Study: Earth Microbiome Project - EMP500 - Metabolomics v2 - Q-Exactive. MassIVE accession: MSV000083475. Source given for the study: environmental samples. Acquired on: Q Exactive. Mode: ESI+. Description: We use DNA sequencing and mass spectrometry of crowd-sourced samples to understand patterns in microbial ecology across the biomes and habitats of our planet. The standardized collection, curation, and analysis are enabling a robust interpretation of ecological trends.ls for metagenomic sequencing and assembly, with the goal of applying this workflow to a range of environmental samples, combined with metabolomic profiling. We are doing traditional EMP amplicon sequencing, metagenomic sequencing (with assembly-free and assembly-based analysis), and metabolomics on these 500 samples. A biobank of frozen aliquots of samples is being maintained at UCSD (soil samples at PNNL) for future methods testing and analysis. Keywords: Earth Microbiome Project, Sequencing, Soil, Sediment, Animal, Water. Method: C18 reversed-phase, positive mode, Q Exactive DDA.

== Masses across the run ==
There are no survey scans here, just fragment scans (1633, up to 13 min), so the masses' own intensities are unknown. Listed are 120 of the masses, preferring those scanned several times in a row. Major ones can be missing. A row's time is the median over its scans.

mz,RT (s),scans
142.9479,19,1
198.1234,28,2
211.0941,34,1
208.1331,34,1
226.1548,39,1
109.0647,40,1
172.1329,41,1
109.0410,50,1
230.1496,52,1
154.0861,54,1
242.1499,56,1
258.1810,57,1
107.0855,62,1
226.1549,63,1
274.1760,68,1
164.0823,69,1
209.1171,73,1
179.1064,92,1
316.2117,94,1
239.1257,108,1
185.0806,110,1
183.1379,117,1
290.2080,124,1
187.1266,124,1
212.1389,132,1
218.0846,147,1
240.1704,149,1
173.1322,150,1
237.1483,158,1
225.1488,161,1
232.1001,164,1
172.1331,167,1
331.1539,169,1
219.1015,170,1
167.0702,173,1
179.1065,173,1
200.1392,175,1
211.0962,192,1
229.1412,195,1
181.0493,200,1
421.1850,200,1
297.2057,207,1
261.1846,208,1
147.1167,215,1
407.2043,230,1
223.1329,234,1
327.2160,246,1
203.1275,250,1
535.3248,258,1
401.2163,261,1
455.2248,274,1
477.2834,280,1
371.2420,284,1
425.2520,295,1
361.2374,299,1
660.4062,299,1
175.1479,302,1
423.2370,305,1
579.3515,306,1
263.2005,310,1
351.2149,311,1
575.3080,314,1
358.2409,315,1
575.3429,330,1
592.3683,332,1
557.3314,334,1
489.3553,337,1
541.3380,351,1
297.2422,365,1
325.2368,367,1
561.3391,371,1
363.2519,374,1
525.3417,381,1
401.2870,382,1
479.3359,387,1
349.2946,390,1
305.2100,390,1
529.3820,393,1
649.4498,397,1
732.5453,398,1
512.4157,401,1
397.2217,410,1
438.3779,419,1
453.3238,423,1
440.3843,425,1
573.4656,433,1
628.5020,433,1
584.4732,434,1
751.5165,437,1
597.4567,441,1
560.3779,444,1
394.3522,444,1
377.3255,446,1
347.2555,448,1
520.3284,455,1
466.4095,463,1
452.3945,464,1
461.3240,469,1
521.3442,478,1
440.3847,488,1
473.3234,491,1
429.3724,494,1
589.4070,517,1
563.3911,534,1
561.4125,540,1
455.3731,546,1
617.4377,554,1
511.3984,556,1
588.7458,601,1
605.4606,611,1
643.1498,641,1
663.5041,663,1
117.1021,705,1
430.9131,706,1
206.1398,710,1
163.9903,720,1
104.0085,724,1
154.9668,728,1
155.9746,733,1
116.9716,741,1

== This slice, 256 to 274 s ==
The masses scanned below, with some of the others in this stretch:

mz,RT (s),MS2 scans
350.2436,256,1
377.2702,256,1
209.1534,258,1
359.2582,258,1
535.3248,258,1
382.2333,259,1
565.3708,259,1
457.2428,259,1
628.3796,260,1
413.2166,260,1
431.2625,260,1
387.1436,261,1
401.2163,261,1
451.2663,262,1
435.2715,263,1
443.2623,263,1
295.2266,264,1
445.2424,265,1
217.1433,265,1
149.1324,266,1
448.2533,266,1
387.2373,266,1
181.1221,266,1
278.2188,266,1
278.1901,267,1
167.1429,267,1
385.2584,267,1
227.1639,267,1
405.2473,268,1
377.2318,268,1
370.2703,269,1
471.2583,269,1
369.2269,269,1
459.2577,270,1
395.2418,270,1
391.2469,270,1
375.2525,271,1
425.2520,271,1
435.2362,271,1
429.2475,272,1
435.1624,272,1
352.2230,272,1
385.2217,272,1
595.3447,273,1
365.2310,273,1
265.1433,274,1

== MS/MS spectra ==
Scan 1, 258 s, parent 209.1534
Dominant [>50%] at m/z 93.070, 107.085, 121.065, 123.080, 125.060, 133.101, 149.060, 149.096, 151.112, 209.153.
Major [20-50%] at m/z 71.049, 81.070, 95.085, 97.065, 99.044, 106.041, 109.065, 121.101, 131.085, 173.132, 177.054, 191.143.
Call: C13H21O2+; most likely C13H20O2 as [M+H]+. No structure assigned. Confidence 0.84.
Annotated peaks: 71.049 C4H7O+ | 81.070 C6H9+ | 93.070 C7H9+ | 95.085 C7H11+ | 97.065 C6H9O+ | 99.044 C5H7O2+ | 106.041 C7H6O+• | 107.085 C8H11+ | 109.065 C7H9O+ | 121.065 C8H9O+ loss of C5H12O | 121.101 C9H13+ loss of C4H8O2 | 123.080 C8H11O+ loss of C5H10O | 125.060 C7H9O2+ loss of C6H12 | 131.085 C10H11+ | 133.101 C10H13+ loss of C3H8O2 | 149.096 C10H13O+ loss of C3H8O | 151.112 C10H15O+ loss of C3H6O | 173.132 C13H17+ loss of 2 H2O | 191.143 C13H19O+ loss of H2O | 209.153 C13H21O2+ (precursor)

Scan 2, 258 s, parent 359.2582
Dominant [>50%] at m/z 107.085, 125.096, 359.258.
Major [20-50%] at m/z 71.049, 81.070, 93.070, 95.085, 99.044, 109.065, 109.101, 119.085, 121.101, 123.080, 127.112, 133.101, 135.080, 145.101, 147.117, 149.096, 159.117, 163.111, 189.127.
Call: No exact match. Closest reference: Medrysone, CC(=O)C1CCC2C3CC(C)C4=CC(=O)CCC4(C)C3C(O)CC12C ([M+H]+ 345.2424), shifted by +14.0157 (+CH2). Formula C23H34O3, [M+H]+. The formula is firmer than the structure.
Annotated peaks: 71.049 C4H7O+ | 81.070 C6H9+ | 93.070 C7H9+ | 95.085 C7H11+ | 107.085 C8H11+ | 109.065 C7H9O+ | 109.101 C8H13+ | 119.085 C9H11+ | 121.101 C9H13+ | 123.080 C8H11O+ | 133.101 C10H13+ | 135.080 C9H11O+ | 145.101 C11H13+ | 147.117 C11H15+ | 149.096 C10H13O+ | 159.117 C12H15+ | 163.111 C11H15O+ | 189.127 C13H17O+ | 359.258 C23H35O3+ (precursor)

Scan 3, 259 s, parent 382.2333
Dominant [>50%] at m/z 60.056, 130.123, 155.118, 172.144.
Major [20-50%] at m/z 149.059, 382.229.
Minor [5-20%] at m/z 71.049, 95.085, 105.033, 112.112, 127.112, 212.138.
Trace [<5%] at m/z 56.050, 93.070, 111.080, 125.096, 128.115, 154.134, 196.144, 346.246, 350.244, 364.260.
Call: C19H32N3O5+ fits the precursor's mass; [M+H]+ of C19H31N3O5. Structure not assigned.
Annotated peaks: 71.049 C4H7O+ | 95.085 C7H11+ | 105.033 C7H5O+ | 112.112 C7H14N+ | 127.112 C8H15O+ | 130.123 C7H16NO+ | 149.059 C9H9O2+ | 155.118 C8H15N2O+ | 172.144 C8H18N3O+ | 212.138 C10H18N3O2+ | 382.229 C19H32N3O5+ (precursor)

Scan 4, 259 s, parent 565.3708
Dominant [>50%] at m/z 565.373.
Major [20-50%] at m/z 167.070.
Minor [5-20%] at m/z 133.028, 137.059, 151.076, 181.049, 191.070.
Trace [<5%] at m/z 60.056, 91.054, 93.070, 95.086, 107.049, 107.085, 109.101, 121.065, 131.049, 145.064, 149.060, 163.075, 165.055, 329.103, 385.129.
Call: Low-mass fragments fit 167.070 C9H11O3+, 151.076 C9H11O2+, 137.059 C8H9O2+, 121.065 C8H9O+, 109.101 C8H13+, 107.085 C8H11+, 107.049 C7H7O+, 95.086 C7H11+, 93.070 C7H9+, 91.054 C7H7+. Formula candidates: C30H54NaO8+ 0.24; C36H53O3S+ 0.15.

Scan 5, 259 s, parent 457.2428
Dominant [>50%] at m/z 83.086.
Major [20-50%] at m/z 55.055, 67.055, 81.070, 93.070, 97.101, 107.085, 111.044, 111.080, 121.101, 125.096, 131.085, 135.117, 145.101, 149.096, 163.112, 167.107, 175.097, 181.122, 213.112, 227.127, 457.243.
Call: Ion formula probably C23H37O9+. Confidence 0.56.
Annotated peaks: 55.055 C4H7+ | 67.055 C5H7+ | 81.070 C6H9+ | 83.086 C6H11+ | 93.070 C7H9+ | 97.101 C7H13+ | 107.085 C8H11+ | 111.044 C6H7O2+ | 111.080 C7H11O+ | 121.101 C9H13+ | 131.085 C10H11+ | 135.117 C10H15+ | 145.101 C11H13+ | 149.096 C10H13O+ | 163.112 C11H15O+ | 167.107 C10H15O2+ | 175.097 C8H15O4+ | 181.122 C11H17O2+ | 213.112 C11H17O4+ | 227.127 C12H19O4+ | 457.243 C23H37O9+ (precursor)

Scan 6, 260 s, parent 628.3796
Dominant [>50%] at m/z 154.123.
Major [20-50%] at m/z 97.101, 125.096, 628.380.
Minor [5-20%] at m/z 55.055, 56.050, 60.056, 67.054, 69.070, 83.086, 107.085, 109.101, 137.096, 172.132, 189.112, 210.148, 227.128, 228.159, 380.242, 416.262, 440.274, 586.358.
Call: Low-mass fragments fit 154.123 C9H16NO+, 137.096 C9H13O+, 109.101 C8H13+, 107.085 C8H11+, 97.101 C7H13+, 83.086 C6H11+, 69.070 C5H9+, 67.054 C5H7+, 56.050 C3H6N+. Formula candidates: C31H54N3O10+ 0.36.

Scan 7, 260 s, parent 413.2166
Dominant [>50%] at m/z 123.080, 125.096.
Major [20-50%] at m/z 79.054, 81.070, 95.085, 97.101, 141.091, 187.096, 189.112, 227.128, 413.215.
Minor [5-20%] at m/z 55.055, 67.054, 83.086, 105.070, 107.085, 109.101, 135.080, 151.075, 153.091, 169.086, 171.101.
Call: Ion formula probably C21H33O8+. This ion alone may not settle the call. Confidence 0.81.
Annotated peaks: 55.055 C4H7+ | 67.054 C5H7+ | 79.054 C6H7+ | 81.070 C6H9+ | 83.086 C6H11+ | 95.085 C7H11+ | 97.101 C7H13+ | 105.070 C8H9+ | 107.085 C8H11+ | 109.101 C8H13+ | 123.080 C8H11O+ | 135.080 C9H11O+ | 141.091 C8H13O2+ | 151.075 C9H11O2+ | 153.091 C9H13O2+ | 169.086 C9H13O3+ | 171.101 C9H15O3+ | 187.096 C9H15O4+ | 189.112 C9H17O4+ | 227.128 C12H19O4+ | 413.215 C21H33O8+ (precursor)

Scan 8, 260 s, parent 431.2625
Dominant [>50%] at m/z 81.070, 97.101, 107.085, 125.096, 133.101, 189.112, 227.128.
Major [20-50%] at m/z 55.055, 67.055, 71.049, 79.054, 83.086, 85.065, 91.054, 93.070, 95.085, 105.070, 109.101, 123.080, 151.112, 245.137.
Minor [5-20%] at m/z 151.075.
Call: Ion formula probably C22H39O8+. Confidence 0.83.
Annotated peaks: 55.055 C4H7+ | 67.055 C5H7+ | 71.049 C4H7O+ | 79.054 C6H7+ | 81.070 C6H9+ | 83.086 C6H11+ | 85.065 C5H9O+ | 91.054 C7H7+ | 93.070 C7H9+ | 95.085 C7H11+ | 97.101 C7H13+ | 105.070 C8H9+ | 107.085 C8H11+ | 109.101 C8H13+ | 123.080 C8H11O+ | 133.101 C10H13+ | 151.075 C9H11O2+ | 151.112 C10H15O+ | 189.112 C9H17O4+ | 227.128 C12H19O4+ | 245.137 C12H21O5+

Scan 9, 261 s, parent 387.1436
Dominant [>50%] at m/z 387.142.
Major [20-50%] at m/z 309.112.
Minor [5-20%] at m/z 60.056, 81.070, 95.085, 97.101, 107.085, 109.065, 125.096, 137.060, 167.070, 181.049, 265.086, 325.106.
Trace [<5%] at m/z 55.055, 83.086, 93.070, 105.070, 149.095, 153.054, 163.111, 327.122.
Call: Ion formula probably C21H23O7+. Confidence 0.76.
Annotated peaks: 55.055 C4H7+ | 81.070 C6H9+ | 83.086 C6H11+ | 93.070 C7H9+ | 95.085 C7H11+ | 97.101 C7H13+ | 105.070 C8H9+ | 107.085 C8H11+ | 109.065 C7H9O+ | 137.060 C8H9O2+ | 149.095 C10H13O+ | 153.054 C8H9O3+ | 163.111 C11H15O+ | 167.070 C9H11O3+ | 181.049 C9H9O4+ | 265.086 C17H13O3+ | 309.112 C19H17O4+ loss of C2H6O3 | 325.106 C19H17O5+ loss of C2H6O2 | 327.122 C19H19O5+ loss of C2H4O2 | 387.142 C21H23O7+ (precursor)

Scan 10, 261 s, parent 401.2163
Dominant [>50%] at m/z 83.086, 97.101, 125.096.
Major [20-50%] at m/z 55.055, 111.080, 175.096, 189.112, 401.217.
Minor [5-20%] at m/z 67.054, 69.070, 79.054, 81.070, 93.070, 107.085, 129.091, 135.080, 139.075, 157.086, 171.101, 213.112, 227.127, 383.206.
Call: Ion formula probably C20H33O8+. Confidence 0.70.
Annotated peaks: 55.055 C4H7+ | 67.054 C5H7+ | 69.070 C5H9+ | 79.054 C6H7+ | 81.070 C6H9+ | 83.086 C6H11+ | 93.070 C7H9+ | 97.101 C7H13+ | 107.085 C8H11+ | 111.080 C7H11O+ | 129.091 C7H13O2+ | 135.080 C9H11O+ | 139.075 C8H11O2+ | 157.086 C8H13O3+ | 171.101 C9H15O3+ | 175.096 C8H15O4+ | 189.112 C9H17O4+ | 213.112 C11H17O4+ | 227.127 C12H19O4+ | 383.206 C20H31O7+ loss of H2O | 401.217 C20H33O8+ (precursor)

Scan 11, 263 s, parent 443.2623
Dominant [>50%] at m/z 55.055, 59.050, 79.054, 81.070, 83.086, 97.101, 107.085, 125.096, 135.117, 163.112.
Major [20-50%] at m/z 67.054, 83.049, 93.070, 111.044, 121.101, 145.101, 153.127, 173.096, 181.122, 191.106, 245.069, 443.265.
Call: Level 4: C23H38O8 | [M+H]+.
Annotated peaks: 55.055 C4H7+ | 59.050 C3H7O+ | 67.054 C5H7+ | 79.054 C6H7+ | 81.070 C6H9+ | 83.049 C5H7O+ | 83.086 C6H11+ | 93.070 C7H9+ | 97.101 C7H13+ | 107.085 C8H11+ | 111.044 C6H7O2+ | 121.101 C9H13+ | 135.117 C10H15+ | 145.101 C11H13+ | 153.127 C10H17O+ | 163.112 C11H15O+ | 173.096 C12H13O+ | 181.122 C11H17O2+ | 191.106 C12H15O2+ | 443.265 C23H39O8+ (precursor)

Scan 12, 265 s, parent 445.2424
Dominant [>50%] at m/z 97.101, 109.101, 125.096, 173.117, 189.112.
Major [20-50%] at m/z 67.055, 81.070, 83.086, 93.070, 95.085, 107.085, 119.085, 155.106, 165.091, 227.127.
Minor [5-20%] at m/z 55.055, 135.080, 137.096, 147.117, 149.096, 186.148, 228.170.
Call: C22H37O9+; most likely C22H36O9 as [M+H]+. No structure assigned. Confidence 0.71.
Annotated peaks: 55.055 C4H7+ | 67.055 C5H7+ | 81.070 C6H9+ | 83.086 C6H11+ | 93.070 C7H9+ | 95.085 C7H11+ | 97.101 C7H13+ | 107.085 C8H11+ | 109.101 C8H13+ | 119.085 C9H11+ | 135.080 C9H11O+ | 137.096 C9H13O+ | 147.117 C11H15+ | 149.096 C10H13O+ | 155.106 C9H15O2+ | 165.091 C10H13O2+ | 173.117 C9H17O3+ | 189.112 C9H17O4+ | 227.127 C12H19O4+

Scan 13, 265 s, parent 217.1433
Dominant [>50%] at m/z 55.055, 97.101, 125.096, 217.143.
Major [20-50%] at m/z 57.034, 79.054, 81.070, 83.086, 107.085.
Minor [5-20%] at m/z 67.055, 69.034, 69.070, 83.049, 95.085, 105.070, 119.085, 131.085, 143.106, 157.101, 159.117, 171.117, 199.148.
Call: A weak lead: MG 8:0;O, C11H22O5, [M+H-H2O]+. Confidence 0.92.
Annotated peaks: 55.055 C4H7+ | 57.034 C3H5O+ | 67.055 C5H7+ | 69.034 C4H5O+ | 69.070 C5H9+ | 79.054 C6H7+ | 81.070 C6H9+ | 83.049 C5H7O+ | 83.086 C6H11+ | 95.085 C7H11+ | 97.101 C7H13+ | 105.070 C8H9+ | 107.085 C8H11+ | 119.085 C9H11+ | 131.085 C10H11+ | 143.106 C8H15O2+ loss of C3H6O2 | 217.143 C11H21O4+ (precursor)

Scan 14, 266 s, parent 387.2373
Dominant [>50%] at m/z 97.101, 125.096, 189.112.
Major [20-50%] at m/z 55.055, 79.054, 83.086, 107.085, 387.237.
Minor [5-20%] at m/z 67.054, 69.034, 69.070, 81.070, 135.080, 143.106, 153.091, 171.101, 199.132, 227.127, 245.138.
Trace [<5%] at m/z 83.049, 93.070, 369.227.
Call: The ion is C20H35O7+. Confidence 1.00.
Annotated peaks: 55.055 C4H7+ | 67.054 C5H7+ | 69.034 C4H5O+ | 69.070 C5H9+ | 79.054 C6H7+ | 81.070 C6H9+ | 83.086 C6H11+ | 97.101 C7H13+ | 107.085 C8H11+ | 135.080 C9H11O+ | 143.106 C8H15O2+ | 153.091 C9H13O2+ | 171.101 C9H15O3+ | 189.112 C9H17O4+ | 199.132 C11H19O3+ | 227.127 C12H19O4+ | 245.138 C12H21O5+ | 387.237 C20H35O7+ (precursor)

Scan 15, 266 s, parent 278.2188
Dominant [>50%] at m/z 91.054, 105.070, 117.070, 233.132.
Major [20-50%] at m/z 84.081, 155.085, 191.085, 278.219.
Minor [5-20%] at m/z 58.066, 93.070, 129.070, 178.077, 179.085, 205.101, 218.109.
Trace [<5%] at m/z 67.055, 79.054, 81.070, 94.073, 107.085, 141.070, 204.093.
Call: Low-mass fragments fit 84.081 C5H10N+, 58.066 C3H8N+. Possible markers: 84.081 (lysine or pipecolate immonium).

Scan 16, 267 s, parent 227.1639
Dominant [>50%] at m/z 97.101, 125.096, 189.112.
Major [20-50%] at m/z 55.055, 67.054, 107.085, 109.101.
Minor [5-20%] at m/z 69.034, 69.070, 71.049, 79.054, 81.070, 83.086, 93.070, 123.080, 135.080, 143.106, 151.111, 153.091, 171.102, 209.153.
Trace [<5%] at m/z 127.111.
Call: The ion is C13H23O3+. Confidence 1.00.
Annotated peaks: 55.055 C4H7+ | 67.054 C5H7+ | 69.034 C4H5O+ | 69.070 C5H9+ | 71.049 C4H7O+ | 79.054 C6H7+ | 81.070 C6H9+ | 83.086 C6H11+ | 93.070 C7H9+ | 97.101 C7H13+ | 107.085 C8H11+ | 109.101 C8H13+ | 123.080 C8H11O+ | 127.111 C8H15O+ | 143.106 C8H15O2+ loss of C5H8O | 151.111 C10H15O+ loss of C3H8O2 | 153.091 C9H13O2+ loss of C4H10O | 171.102 C9H15O3+ loss of C4H8 | 209.153 C13H21O2+ loss of H2O

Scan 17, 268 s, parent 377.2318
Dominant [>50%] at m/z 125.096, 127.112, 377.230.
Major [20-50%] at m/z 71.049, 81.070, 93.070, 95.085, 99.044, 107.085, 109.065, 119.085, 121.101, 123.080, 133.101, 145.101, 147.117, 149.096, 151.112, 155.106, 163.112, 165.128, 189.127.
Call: Ion formula probably C22H33O5+. Confidence 0.84.
Annotated peaks: 71.049 C4H7O+ | 81.070 C6H9+ | 93.070 C7H9+ | 95.085 C7H11+ | 99.044 C5H7O2+ | 107.085 C8H11+ | 109.065 C7H9O+ | 119.085 C9H11+ | 121.101 C9H13+ | 123.080 C8H11O+ | 127.112 C8H15O+ | 133.101 C10H13+ | 145.101 C11H13+ | 147.117 C11H15+ | 149.096 C10H13O+ | 151.112 C10H15O+ | 155.106 C9H15O2+ | 163.112 C11H15O+ | 165.128 C11H17O+ | 189.127 C13H17O+ | 377.230 C22H33O5+ (precursor)

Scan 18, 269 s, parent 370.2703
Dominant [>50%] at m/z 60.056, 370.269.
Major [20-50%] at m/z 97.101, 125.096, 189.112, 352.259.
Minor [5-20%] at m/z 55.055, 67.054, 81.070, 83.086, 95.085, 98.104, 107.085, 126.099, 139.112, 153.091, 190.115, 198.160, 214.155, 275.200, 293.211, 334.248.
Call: Ion formula probably C19H36N3O4+. Confidence 0.71.
Annotated peaks: 55.055 C4H7+ | 67.054 C5H7+ | 81.070 C6H9+ | 83.086 C6H11+ | 95.085 C7H11+ | 97.101 C7H13+ | 107.085 C8H11+ | 139.112 C9H15O+ | 153.091 C9H13O2+ | 189.112 C9H17O4+ | 198.160 C10H20N3O+ | 214.155 C10H20N3O2+ | 275.200 C18H27O2+ | 293.211 C18H29O3+ loss of CH7N3O | 334.248 C19H32N3O2+ loss of 2 H2O | 352.259 C19H34N3O3+ loss of H2O | 370.269 C19H36N3O4+ (precursor)

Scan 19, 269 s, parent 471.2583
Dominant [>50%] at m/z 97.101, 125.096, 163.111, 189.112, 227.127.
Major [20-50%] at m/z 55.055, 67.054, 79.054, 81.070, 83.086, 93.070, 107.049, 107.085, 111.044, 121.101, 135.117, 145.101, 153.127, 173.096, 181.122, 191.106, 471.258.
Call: Ion formula probably C24H39O9+. Confidence 0.88.
Annotated peaks: 55.055 C4H7+ | 67.054 C5H7+ | 79.054 C6H7+ | 81.070 C6H9+ | 83.086 C6H11+ | 93.070 C7H9+ | 97.101 C7H13+ | 107.049 C7H7O+ | 107.085 C8H11+ | 111.044 C6H7O2+ | 121.101 C9H13+ | 135.117 C10H15+ | 145.101 C11H13+ | 153.127 C10H17O+ | 163.111 C11H15O+ | 173.096 C12H13O+ | 181.122 C11H17O2+ | 189.112 C9H17O4+ | 191.106 C12H15O2+ | 227.127 C12H19O4+ | 471.258 C24H39O9+ (precursor)

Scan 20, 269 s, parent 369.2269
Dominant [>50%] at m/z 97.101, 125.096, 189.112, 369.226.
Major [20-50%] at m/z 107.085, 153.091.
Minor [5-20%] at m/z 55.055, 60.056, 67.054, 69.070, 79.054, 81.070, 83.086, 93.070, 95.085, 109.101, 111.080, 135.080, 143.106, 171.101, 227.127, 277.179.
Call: The ion is C20H33O6+. Confidence 0.98.
Annotated peaks: 55.055 C4H7+ | 67.054 C5H7+ | 69.070 C5H9+ | 79.054 C6H7+ | 81.070 C6H9+ | 83.086 C6H11+ | 93.070 C7H9+ | 95.085 C7H11+ | 97.101 C7H13+ | 107.085 C8H11+ | 109.101 C8H13+ | 111.080 C7H11O+ | 135.080 C9H11O+ | 143.106 C8H15O2+ | 153.091 C9H13O2+ | 171.101 C9H15O3+ | 189.112 C9H17O4+ | 227.127 C12H19O4+ | 277.179 C17H25O3+ loss of C3H8O3 | 369.226 C20H33O6+ (precursor)

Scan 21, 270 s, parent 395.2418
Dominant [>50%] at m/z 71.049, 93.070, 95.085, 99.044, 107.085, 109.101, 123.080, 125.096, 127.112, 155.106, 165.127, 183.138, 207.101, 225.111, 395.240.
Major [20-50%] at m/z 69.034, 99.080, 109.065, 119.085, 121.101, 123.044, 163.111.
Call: Ion formula probably C22H35O6+. Confidence 0.67.
Ranked candidates for C22H34O6 [M+H]+: CC1(C)OC2(CCC(C)(C3CCC(C4(C)CCC(=O)O4)O3)O2)C2(C)CCC1O2: 0.22 | not listed: 0.78
Annotated peaks: 69.034 C4H5O+ | 71.049 C4H7O+ | 93.070 C7H9+ | 95.085 C7H11+ | 99.044 C5H7O2+ | 99.080 C6H11O+ | 107.085 C8H11+ | 109.065 C7H9O+ | 109.101 C8H13+ | 119.085 C9H11+ | 121.101 C9H13+ | 123.044 C7H7O2+ | 123.080 C8H11O+ | 127.112 C8H15O+ | 155.106 C9H15O2+ | 163.111 C11H15O+ | 165.127 C11H17O+ | 183.138 C11H19O2+ | 207.101 C12H15O3+ | 225.111 C12H17O4+ | 395.240 C22H35O6+ (precursor)

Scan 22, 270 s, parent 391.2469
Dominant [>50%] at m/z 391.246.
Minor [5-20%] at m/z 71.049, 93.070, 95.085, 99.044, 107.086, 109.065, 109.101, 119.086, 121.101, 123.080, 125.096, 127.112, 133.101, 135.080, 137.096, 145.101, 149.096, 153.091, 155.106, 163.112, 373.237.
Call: The ion is C23H35O5+. Confidence 0.98.
Annotated peaks: 71.049 C4H7O+ | 93.070 C7H9+ | 95.085 C7H11+ | 99.044 C5H7O2+ | 107.086 C8H11+ | 109.065 C7H9O+ | 109.101 C8H13+ | 119.086 C9H11+ | 121.101 C9H13+ | 123.080 C8H11O+ | 127.112 C8H15O+ | 133.101 C10H13+ | 135.080 C9H11O+ | 137.096 C9H13O+ | 145.101 C11H13+ | 149.096 C10H13O+ | 153.091 C9H13O2+ | 155.106 C9H15O2+ | 163.112 C11H15O+ | 373.237 C23H33O4+ loss of H2O | 391.246 C23H35O5+ (precursor)

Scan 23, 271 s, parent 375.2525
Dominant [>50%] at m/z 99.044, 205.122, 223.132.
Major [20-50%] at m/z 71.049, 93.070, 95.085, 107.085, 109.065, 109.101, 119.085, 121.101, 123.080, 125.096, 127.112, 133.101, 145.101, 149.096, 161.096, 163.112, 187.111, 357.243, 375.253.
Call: The ion is C23H35O4+. Confidence 0.99.
Annotated peaks: 71.049 C4H7O+ | 93.070 C7H9+ | 95.085 C7H11+ | 99.044 C5H7O2+ | 107.085 C8H11+ | 109.065 C7H9O+ | 109.101 C8H13+ | 119.085 C9H11+ | 121.101 C9H13+ | 123.080 C8H11O+ | 127.112 C8H15O+ | 133.101 C10H13+ | 145.101 C11H13+ | 149.096 C10H13O+ | 161.096 C11H13O+ | 163.112 C11H15O+ | 187.111 C13H15O+ | 205.122 C13H17O2+ | 223.132 C13H19O3+ | 357.243 C23H33O3+ loss of H2O | 375.253 C23H35O4+ (precursor)

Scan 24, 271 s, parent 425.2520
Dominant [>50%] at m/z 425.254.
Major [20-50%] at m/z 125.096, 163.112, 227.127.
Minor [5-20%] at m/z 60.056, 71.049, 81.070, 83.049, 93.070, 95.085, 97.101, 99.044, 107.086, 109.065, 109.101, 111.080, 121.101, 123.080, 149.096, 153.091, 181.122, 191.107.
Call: Level 4: C23H37O7+.
Annotated peaks: 71.049 C4H7O+ | 81.070 C6H9+ | 83.049 C5H7O+ | 93.070 C7H9+ | 95.085 C7H11+ | 97.101 C7H13+ | 99.044 C5H7O2+ | 107.086 C8H11+ | 109.065 C7H9O+ | 109.101 C8H13+ | 111.080 C7H11O+ | 121.101 C9H13+ | 123.080 C8H11O+ | 149.096 C10H13O+ | 153.091 C9H13O2+ | 163.112 C11H15O+ | 181.122 C11H17O2+ | 191.107 C12H15O2+ | 227.127 C12H19O4+ | 425.254 C23H37O7+ (precursor)

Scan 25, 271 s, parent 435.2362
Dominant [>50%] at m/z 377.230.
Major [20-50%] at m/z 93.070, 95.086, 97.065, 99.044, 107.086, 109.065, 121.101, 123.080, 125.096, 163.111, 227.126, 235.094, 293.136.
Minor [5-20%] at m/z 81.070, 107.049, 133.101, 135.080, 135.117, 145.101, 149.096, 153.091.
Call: Ion formula probably C22H36NaO7+. This ion alone may not settle the call. Confidence 0.57.
Annotated peaks: 81.070 C6H9+ | 93.070 C7H9+ | 95.086 C7H11+ | 97.065 C6H9O+ | 99.044 C5H7O2+ | 107.049 C7H7O+ | 107.086 C8H11+ | 109.065 C7H9O+ | 121.101 C9H13+ | 123.080 C8H11O+ | 133.101 C10H13+ | 135.080 C9H11O+ | 135.117 C10H15+ | 145.101 C11H13+ | 149.096 C10H13O+ | 153.091 C9H13O2+ | 163.111 C11H15O+ | 235.094 C11H16NaO4+ | 293.136 C14H22NaO5+ | 377.230 C20H34NaO5+ loss of C2H2O2

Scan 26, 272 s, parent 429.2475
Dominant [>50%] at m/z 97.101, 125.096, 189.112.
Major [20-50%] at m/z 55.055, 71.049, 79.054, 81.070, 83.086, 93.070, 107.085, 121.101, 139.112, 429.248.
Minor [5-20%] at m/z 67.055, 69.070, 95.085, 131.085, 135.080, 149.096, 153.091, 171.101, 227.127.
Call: C22H37O8+; most likely C22H36O8 as [M+H]+. No structure assigned. Confidence 0.80.
Annotated peaks: 55.055 C4H7+ | 67.055 C5H7+ | 69.070 C5H9+ | 71.049 C4H7O+ | 79.054 C6H7+ | 81.070 C6H9+ | 83.086 C6H11+ | 93.070 C7H9+ | 95.085 C7H11+ | 97.101 C7H13+ | 107.085 C8H11+ | 121.101 C9H13+ | 131.085 C10H11+ | 135.080 C9H11O+ | 139.112 C9H15O+ | 149.096 C10H13O+ | 153.091 C9H13O2+ | 171.101 C9H15O3+ | 189.112 C9H17O4+ | 227.127 C12H19O4+ | 429.248 C22H37O8+ (precursor)

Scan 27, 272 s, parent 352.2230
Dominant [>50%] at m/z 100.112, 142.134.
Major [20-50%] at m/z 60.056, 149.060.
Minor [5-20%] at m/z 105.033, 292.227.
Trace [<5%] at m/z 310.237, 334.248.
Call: C18H30N3O4+; most likely C18H29N3O4 as [M+H]+. No structure assigned. Confidence 0.74.
Annotated peaks: 100.112 C6H14N+ | 105.033 C7H5O+ | 142.134 C7H16N3+ | 149.060 C9H9O2+

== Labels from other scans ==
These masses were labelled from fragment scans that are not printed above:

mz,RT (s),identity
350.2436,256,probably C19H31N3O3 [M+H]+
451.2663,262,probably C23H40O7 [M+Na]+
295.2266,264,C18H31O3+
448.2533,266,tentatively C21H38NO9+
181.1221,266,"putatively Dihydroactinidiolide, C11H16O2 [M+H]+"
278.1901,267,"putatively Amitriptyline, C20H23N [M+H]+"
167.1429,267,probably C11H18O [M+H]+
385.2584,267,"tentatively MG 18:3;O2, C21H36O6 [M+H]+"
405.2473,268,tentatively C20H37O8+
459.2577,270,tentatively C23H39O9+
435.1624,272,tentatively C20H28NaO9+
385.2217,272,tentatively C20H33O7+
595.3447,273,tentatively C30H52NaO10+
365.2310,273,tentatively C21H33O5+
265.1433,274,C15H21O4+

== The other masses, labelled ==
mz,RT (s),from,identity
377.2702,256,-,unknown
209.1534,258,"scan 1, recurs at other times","probably C13H20O2 [M+H]+ (perhaps background, or a peak's tail)"
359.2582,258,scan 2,probably C23H34O3 [M+H]+
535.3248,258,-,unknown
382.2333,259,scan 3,probably C19H31N3O5 [M+H]+
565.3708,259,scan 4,unknown
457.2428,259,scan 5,tentatively C23H37O9+
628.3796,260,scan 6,unknown
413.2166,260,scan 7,tentatively C21H33O8+
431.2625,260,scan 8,tentatively C22H39O8+
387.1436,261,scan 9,tentatively C21H23O7+
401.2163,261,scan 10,tentatively C20H33O8+
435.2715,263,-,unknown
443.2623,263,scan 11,probably C23H38O8 [M+H]+
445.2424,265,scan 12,probably C22H36O9 [M+H]+
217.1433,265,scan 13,"tentatively MG 8:0;O, C11H22O5 [M+H-H2O]+"
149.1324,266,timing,probably [M+H-H2O]+ of the molecule that gives 167.1429 (C11H18O)
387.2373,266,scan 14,C20H35O7+
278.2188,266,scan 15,unknown
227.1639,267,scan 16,C13H23O3+
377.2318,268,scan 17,tentatively C22H33O5+
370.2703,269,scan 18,tentatively C19H36N3O4+
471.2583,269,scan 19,tentatively C24H39O9+
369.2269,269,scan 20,C20H33O6+
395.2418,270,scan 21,tentatively C22H35O6+
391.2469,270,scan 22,C23H35O5+
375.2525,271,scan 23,C23H35O4+
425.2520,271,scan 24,C23H37O7+
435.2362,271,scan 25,tentatively C22H36NaO7+
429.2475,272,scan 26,probably C22H36O8 [M+H]+
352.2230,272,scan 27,probably C18H29N3O4 [M+H]+

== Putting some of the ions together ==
- At 267 s, 2 masses probably come from one molecule, C11H18O: 167.1429 [M+H]+ and 149.1324 [M+H-H2O]+.